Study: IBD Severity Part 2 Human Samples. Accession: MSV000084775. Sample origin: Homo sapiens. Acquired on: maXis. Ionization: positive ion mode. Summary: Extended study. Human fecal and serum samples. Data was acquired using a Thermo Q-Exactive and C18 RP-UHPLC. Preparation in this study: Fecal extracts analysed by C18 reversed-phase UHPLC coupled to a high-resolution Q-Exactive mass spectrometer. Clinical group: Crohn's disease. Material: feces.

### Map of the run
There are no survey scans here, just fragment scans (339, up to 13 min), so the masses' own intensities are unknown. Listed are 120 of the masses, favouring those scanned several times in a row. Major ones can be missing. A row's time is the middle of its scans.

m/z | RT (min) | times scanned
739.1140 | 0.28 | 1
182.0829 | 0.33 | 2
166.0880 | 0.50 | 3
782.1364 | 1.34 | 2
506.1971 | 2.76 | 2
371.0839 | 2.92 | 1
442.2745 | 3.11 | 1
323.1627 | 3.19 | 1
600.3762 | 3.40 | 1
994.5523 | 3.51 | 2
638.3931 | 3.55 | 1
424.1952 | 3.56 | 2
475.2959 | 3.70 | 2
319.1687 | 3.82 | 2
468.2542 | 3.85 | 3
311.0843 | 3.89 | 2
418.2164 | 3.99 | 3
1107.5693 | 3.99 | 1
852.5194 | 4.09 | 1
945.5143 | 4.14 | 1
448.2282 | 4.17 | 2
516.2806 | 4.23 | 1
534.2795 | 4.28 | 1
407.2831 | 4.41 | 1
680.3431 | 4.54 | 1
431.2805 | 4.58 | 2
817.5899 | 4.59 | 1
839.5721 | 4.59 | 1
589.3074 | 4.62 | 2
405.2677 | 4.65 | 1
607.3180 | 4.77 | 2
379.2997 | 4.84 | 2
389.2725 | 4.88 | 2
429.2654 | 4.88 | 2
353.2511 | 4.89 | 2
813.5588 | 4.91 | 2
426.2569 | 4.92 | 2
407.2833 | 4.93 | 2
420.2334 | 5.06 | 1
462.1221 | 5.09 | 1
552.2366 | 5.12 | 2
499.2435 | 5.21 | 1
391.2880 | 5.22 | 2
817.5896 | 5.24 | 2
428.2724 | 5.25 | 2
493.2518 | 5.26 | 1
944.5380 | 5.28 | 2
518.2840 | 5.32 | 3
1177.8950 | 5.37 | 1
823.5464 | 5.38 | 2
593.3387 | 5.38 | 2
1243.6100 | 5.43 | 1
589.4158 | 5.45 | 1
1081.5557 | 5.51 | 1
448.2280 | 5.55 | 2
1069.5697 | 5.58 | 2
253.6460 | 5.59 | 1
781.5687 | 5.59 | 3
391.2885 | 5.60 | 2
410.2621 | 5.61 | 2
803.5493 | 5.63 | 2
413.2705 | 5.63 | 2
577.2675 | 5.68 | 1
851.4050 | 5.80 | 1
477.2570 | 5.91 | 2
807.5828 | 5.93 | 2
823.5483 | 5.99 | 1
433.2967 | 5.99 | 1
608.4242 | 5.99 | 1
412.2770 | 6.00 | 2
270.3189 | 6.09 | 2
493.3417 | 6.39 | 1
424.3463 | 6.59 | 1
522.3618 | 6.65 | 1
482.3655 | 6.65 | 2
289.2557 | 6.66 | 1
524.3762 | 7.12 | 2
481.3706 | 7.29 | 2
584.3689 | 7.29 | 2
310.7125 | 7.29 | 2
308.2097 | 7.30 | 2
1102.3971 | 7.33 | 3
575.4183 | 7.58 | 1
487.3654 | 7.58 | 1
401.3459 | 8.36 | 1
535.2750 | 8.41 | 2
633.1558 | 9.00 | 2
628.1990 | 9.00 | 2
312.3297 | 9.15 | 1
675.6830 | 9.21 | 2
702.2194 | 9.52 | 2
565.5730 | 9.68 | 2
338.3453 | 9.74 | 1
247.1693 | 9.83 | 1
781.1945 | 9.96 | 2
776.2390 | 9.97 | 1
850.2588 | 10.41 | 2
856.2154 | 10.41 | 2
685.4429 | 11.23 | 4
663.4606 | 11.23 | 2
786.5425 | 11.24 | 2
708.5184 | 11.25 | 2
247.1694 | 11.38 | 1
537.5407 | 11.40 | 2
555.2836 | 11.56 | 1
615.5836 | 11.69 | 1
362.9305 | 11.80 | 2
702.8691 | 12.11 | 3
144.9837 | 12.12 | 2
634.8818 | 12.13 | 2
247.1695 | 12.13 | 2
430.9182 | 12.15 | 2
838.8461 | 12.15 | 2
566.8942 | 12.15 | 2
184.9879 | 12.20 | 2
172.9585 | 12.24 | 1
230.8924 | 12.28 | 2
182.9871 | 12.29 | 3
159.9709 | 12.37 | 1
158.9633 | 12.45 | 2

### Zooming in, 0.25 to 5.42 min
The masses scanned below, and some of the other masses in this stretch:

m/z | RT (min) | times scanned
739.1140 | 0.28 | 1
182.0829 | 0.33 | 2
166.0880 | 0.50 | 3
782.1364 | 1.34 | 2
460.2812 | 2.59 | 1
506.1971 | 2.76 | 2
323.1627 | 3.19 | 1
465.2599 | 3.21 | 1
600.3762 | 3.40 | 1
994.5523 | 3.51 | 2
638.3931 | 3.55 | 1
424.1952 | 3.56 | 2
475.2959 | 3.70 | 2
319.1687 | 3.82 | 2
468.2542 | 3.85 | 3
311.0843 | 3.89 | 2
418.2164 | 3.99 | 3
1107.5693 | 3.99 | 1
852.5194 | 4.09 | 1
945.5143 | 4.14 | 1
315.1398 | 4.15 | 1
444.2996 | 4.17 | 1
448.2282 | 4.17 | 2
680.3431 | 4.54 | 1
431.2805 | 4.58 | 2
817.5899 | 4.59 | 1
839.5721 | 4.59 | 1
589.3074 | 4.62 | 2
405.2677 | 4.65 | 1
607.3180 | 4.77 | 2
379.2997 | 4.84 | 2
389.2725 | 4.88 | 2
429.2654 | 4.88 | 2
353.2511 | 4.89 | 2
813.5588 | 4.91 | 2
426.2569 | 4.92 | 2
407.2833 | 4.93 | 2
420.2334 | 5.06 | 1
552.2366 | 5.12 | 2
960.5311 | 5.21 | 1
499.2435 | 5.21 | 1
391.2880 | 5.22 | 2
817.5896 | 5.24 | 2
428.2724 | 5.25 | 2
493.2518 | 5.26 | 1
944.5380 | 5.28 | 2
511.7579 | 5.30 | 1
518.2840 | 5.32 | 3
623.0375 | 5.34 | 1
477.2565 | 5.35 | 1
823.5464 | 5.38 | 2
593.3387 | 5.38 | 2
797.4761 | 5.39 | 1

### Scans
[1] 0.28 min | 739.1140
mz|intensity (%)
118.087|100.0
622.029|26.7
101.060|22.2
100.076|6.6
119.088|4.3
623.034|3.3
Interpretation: Low-mass fragments fit 118.087 C5H12NO2+, 101.060 C5H9O2+, 100.076 C5H10NO+.

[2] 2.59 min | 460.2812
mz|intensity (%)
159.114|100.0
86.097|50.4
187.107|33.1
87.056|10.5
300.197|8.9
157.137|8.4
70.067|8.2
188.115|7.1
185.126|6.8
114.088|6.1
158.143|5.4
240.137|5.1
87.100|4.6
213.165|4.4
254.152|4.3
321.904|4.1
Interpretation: Best ion formula, uncertain: C20H38N5O7+. Another ion of the same compound would help confirm this. (p = 0.53)

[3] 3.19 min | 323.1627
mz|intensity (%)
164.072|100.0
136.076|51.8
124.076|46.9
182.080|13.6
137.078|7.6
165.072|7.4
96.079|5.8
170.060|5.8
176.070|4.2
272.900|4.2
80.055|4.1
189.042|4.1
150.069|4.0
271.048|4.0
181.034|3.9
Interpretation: Best ion formula, uncertain: C16H23N2O5+. (p = 0.51)

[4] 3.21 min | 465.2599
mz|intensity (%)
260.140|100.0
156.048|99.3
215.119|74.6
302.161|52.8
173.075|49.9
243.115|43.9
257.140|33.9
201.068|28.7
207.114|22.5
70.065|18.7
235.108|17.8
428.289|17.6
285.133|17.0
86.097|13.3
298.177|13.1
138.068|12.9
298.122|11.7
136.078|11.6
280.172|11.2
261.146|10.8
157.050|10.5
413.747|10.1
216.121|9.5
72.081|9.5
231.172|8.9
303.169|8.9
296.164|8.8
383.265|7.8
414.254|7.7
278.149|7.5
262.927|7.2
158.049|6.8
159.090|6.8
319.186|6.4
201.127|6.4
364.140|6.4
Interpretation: Low-mass fragments fit 86.097 C5H12N+, 72.081 C4H10N+, 70.065 C4H8N+.

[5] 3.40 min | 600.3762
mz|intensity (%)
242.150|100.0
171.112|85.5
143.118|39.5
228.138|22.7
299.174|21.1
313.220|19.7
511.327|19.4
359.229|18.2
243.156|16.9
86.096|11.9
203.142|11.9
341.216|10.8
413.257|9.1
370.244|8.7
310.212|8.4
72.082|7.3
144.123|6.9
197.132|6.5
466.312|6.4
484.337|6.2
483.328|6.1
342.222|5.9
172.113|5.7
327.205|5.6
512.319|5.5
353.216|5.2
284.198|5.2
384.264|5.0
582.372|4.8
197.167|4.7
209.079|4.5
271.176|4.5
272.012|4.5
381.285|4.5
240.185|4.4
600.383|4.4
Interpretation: Likely formula C27H49N7O8 ([M+H]+, ion C27H50N7O8+). (p = 0.89)

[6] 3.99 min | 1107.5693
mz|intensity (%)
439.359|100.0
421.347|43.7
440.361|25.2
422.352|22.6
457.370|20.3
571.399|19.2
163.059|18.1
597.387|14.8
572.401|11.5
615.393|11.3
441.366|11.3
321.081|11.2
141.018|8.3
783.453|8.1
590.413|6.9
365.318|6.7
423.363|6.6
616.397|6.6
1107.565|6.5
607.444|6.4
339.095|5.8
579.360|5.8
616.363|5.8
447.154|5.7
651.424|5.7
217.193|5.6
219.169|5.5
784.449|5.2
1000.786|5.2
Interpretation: Likely formula C53H86O24 ([M+H]+, ion C53H87O24+). (p = 0.86).
Possible structures for C53H86O24 [M+H]+ (probability): Soyasaponin A2, CC1(C)CC2C3=CCC4C5(C)CCC(OC6OC(C(=O)O)C(O)C(O)C6OC6OC(CO)C(O)C(O)C6O)C(C)(CO)C5CCC4(C)C3(C)CCC2(C)C(OC2OCC(O)C(OC3OC(CO)C(O)C(O)C3O)C2O)C1O, p=0.17; CC1(C)CC2C3=CCC4C5(C)CCC(OC6OC(C(=O)O)C(O)C(O)C6OC6OC(CO)C(O)C(O)C6OC6OC(CO)C(O)C(O)C6O)C(C)(CO)C5CCC4(C)C3(C)CCC2(C)C(OC2OCC(O)C(O)C2O)C1O, p=0.10; CC1(C)CC2C3=CCC4C5(C)CCC(OC6OC(C(=O)O)C(O)C(O)C6OC6OC(CO)C(O)C(O)C6O)C(C)(CO)C5CCC4(C)C3(C)CCC2(C)C(OC2OCC(O)C(O)C2OC2OC(CO)C(O)C(O)C2O)C1O, p=0.07; CC1(C)CC2C3=CCC4C5(C)CCC(OC6OC(C(=O)O)C(O)C(O)C6OC6OC(CO)C(O)C(O)C6OC6OC(CO)C(O)C(O)C6O)C(C)(CO)C5CCC4(C)C3(C)CCC2(C)C(O)C1OC1OCC(O)C(O)C1O (in silico), p=0.04; other, p=0.62

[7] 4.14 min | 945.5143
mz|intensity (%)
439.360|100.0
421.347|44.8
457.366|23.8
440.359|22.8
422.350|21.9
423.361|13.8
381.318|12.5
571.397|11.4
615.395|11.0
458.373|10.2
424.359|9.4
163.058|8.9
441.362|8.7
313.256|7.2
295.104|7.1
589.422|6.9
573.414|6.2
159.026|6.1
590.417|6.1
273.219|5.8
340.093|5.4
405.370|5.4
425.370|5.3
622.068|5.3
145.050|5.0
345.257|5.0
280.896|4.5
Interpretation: Best ion formula, uncertain: C48H81O14S2+. This spectrum alone may not be enough to confirm it. (p = 0.66).
Possible structures for C24H40O7S [2M+H]+ (probability): Ursodeoxycholic acid 3-sulfate, CC(CCC(=O)O)C1CCC2C3C(O)CC4CC(OS(=O)(=O)O)CCC4(C)C3CCC12C, p=0.08; CC(CCC(=O)O)C1CCC2C3CCC4CC(OS(=O)(=O)O)CCC4(C)C3CC(O)C12C, p=0.07; deoxycholic acid 12-sulfate, CC(CCC(=O)O)C1CCC2C3CCC4CC(O)CCC4(C)C3CC(OS(=O)(=O)O)C12C, p=0.03; other, p=0.82

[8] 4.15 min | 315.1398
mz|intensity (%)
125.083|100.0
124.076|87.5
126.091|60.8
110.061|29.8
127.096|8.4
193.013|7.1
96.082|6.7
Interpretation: Tentative formulas, best first: C14H23N2O4S+, score 0.09.

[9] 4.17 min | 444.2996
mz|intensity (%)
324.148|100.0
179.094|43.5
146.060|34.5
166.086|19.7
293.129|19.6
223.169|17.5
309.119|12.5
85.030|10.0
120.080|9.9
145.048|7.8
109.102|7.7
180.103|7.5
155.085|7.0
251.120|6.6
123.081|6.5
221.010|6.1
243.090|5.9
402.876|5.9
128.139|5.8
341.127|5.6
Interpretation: Low-mass fragments fit 123.081 C8H11O+, 109.102 C8H13+.

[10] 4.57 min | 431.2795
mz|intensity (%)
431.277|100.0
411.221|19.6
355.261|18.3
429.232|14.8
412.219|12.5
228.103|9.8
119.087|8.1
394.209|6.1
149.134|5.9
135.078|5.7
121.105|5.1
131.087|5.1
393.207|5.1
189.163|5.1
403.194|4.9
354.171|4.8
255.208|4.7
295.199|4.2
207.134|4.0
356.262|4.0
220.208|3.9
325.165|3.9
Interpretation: Composition C24H40NaO5+; not identified further. A better scan would help confirm this.

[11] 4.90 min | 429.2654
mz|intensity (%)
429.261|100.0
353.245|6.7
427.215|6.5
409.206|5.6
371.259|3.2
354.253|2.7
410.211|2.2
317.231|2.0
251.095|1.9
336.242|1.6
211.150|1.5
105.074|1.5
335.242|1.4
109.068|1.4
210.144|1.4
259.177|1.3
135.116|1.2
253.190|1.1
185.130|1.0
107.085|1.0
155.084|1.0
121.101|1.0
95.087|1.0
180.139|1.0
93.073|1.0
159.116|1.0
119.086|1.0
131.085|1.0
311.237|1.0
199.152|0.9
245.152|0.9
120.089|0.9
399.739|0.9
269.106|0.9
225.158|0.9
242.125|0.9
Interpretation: Composition C24H38NaO5+; not identified further.

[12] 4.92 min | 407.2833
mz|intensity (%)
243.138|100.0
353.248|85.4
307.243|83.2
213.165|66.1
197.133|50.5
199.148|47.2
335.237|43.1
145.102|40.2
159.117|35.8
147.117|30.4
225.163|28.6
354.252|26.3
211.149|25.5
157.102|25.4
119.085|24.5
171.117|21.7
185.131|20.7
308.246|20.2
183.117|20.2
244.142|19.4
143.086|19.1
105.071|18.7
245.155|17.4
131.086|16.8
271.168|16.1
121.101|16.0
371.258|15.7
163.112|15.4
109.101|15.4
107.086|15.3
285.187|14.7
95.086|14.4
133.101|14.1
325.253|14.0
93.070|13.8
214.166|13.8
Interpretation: 3-alpha-7-beta-12-keto, C24H38O5, [M+H]+, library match (level 2). SMILES CC(CCC(=O)O)C1CCC2C3C(O)CC4CC(O)CCC4(C)C3CC(=O)C12C Regioisomers cannot be ruled out by MS2. Belongs to Lipids and lipid-like molecules / Steroids and steroid derivatives.

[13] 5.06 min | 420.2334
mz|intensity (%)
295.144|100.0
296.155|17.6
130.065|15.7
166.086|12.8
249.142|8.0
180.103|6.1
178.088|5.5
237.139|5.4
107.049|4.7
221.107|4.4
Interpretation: Best ion formula, uncertain: C25H30N3O3+. (p = 0.61)

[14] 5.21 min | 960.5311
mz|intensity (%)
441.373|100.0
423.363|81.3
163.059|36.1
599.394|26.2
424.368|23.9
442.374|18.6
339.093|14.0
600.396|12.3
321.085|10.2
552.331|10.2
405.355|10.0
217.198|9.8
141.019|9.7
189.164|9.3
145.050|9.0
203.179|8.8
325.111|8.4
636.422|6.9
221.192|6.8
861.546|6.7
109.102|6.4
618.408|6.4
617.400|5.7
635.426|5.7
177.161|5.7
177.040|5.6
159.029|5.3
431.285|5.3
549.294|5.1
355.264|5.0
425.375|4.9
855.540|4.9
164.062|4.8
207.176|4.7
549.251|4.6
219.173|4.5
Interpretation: Low-mass fragments fit 145.050 C6H9O4+, 141.019 C6H5O4+.

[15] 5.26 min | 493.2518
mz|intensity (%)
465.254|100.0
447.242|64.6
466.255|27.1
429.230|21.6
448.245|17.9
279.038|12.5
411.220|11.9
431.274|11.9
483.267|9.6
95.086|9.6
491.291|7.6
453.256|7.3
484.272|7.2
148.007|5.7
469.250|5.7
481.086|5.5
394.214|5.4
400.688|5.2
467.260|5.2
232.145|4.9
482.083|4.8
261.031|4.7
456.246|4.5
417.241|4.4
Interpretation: Mass differences fit CO to 465.254, CH2O2 to 447.242. Low-mass fragments fit 95.086 C7H11+.

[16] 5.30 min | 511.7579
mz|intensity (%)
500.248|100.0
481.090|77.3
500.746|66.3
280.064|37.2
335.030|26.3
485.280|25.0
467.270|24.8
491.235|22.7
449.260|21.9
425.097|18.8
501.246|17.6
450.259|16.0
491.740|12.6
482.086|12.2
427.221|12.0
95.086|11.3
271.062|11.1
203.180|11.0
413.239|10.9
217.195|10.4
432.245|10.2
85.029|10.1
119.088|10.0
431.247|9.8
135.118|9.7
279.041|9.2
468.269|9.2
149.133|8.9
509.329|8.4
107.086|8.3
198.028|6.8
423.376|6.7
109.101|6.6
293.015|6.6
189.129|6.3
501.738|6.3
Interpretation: Low-mass fragments fit 149.133 C11H17+, 109.101 C8H13+, 107.086 C8H11+, 95.086 C7H11+, 85.029 C4H5O2+.

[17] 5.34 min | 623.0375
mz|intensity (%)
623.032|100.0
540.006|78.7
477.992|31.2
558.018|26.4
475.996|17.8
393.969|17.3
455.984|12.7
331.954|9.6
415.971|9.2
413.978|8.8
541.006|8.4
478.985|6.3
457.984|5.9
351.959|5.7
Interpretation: Likely inorganic or metal-containing ion. (p = 0.80)

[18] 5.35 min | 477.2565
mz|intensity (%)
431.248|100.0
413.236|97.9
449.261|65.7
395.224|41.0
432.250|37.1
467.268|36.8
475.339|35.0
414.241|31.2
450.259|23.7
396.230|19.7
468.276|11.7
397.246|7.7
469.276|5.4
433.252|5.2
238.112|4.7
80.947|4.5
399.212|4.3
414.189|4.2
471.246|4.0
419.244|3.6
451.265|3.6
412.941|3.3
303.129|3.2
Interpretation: Mass differences fit CH2O2 to 431.248, CH2O2 + H2O to 413.236.

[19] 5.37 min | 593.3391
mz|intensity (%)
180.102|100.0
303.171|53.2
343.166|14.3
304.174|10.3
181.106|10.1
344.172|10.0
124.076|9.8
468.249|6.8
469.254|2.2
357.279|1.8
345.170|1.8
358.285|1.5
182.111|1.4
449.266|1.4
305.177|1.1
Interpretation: Tentatively Urobilinogen, CCC1=C(C)C(Cc2[nH]c(Cc3[nH]c(CC4NC(=O)C(C)=C4CC)c(C)c3CCC(=O)O)c(CCC(=O)O)c2C)NC1=O (C33H44N4O6, [M+H]+). (p = 0.65). Likely class: Tetrapyrroles and derivatives.
Possible structures for C33H44N4O6 [M+H]+ (probability): Urobilinogen, CCC1=C(C)C(Cc2[nH]c(Cc3[nH]c(CC4NC(=O)C(C)=C4CC)c(C)c3CCC(=O)O)c(CCC(=O)O)c2C)NC1=O, p=0.65; CCC1=C(C)C(Cc2[nH]c(Cc3[nH]c(CC4NC(=O)C(CC)=C4C)c(C)c3CCC(=O)O)c(CCC(=O)O)c2C)NC1=O, p=0.06; other, p=0.29

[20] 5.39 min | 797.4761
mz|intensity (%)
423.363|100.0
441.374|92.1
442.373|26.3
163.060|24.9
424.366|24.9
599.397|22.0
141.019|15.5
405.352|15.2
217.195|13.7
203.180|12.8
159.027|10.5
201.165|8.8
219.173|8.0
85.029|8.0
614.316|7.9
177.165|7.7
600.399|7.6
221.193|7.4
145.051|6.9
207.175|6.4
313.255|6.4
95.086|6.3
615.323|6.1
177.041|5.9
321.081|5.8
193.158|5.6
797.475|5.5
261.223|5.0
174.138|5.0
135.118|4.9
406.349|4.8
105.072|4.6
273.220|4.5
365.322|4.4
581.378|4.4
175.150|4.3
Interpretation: Tentatively Soyasaponin III, CC1(C)CC(O)C2(C)CCC3(C)C(=CCC4C5(C)CCC(OC6OC(C(=O)O)C(O)C(O)C6OC6OC(CO)C(O)C(O)C6O)C(C)(CO)C5CCC43C)C2C1 or a related isomer (C42H68O14, [M+H]+). (p = 0.52).
Possible structures for C42H68O14 [M+H]+ (probability): Soyasaponin III, CC1(C)CC(O)C2(C)CCC3(C)C(=CCC4C5(C)CCC(OC6OC(C(=O)O)C(O)C(O)C6OC6OC(CO)C(O)C(O)C6O)C(C)(CO)C5CCC43C)C2C1, p=0.38; CC1(C)CC2C3=CCC4C5(C)CCC(OC6OC(C(=O)O)C(O)C(O)C6OC6OC(CO)C(O)C(O)C6O)C(C)(CO)C5CCC4(C)C3(C)CCC2(C)CC1O, p=0.13; other, p=0.49

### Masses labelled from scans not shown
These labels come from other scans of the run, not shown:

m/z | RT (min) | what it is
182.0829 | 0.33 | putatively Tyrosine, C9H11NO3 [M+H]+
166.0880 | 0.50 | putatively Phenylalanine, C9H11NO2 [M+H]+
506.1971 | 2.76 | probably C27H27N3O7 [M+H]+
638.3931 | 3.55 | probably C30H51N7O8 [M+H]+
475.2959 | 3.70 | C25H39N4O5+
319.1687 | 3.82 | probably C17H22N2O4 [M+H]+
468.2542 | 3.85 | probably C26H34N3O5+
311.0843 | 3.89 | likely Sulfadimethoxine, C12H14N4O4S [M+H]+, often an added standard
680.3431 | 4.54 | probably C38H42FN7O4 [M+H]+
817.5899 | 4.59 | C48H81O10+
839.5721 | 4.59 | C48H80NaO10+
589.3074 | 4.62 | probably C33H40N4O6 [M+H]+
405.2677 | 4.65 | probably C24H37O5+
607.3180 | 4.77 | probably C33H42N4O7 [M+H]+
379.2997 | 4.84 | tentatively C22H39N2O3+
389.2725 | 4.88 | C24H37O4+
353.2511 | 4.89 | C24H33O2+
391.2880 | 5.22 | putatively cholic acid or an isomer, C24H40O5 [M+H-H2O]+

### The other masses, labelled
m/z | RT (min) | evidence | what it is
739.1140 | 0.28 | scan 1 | no label
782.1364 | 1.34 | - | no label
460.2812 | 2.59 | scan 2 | tentatively C20H38N5O7+
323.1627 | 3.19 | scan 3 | tentatively C16H23N2O5+
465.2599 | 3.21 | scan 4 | no label
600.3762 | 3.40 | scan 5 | probably C27H49N7O8 [M+H]+
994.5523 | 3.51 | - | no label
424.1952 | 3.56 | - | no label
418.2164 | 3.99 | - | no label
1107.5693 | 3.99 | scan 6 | probably C53H86O24 [M+H]+
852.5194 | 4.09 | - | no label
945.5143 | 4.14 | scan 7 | tentatively C48H81O14S2+
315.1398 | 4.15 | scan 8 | no label
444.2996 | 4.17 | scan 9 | no label
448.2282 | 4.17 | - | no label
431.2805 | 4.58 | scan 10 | probably C24H40NaO5+
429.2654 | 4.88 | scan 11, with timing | probably [M+Na]+ of the molecule that gives 407.2833 (putatively 3-alpha-7-beta-12-keto)
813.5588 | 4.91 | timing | probably [2M+H]+ of the molecule that gives 407.2833 (putatively 3-alpha-7-beta-12-keto)
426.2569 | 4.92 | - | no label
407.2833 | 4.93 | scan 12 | putatively 3-alpha-7-beta-12-keto, C24H38O5 [M+H]+
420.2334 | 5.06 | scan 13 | tentatively C25H30N3O3+
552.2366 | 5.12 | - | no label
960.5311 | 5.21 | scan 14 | no label
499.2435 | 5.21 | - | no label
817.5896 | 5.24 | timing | probably [2M+H]+ of the molecule that gives 391.2880 (putatively cholic acid or an isomer)
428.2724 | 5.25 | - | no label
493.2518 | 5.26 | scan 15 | no label
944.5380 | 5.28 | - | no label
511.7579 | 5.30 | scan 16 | no label
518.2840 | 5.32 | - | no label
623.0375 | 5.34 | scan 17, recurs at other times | probably an inorganic or metal-containing ion (perhaps background, or a peak's tail)
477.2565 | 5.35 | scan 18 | no label
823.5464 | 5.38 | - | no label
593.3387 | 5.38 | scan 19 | tentatively Urobilinogen, C33H44N4O6 [M+H]+
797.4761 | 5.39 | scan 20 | tentatively Soyasaponin III or an isomer, C42H68O14 [M+H]+

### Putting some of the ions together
- At 4.93 min, 3 masses probably come from one molecule, putatively 3-alpha-7-beta-12-keto (C24H38O5): 407.2833 [M+H]+, 429.2654 [M+Na]+ and 813.5588 [2M+H]+.
- At 5.22 min, 2 masses probably come from one molecule, putatively cholic acid or an isomer (C24H40O5): 391.2880 [M+H-H2O]+ and 817.5896 [2M+H]+.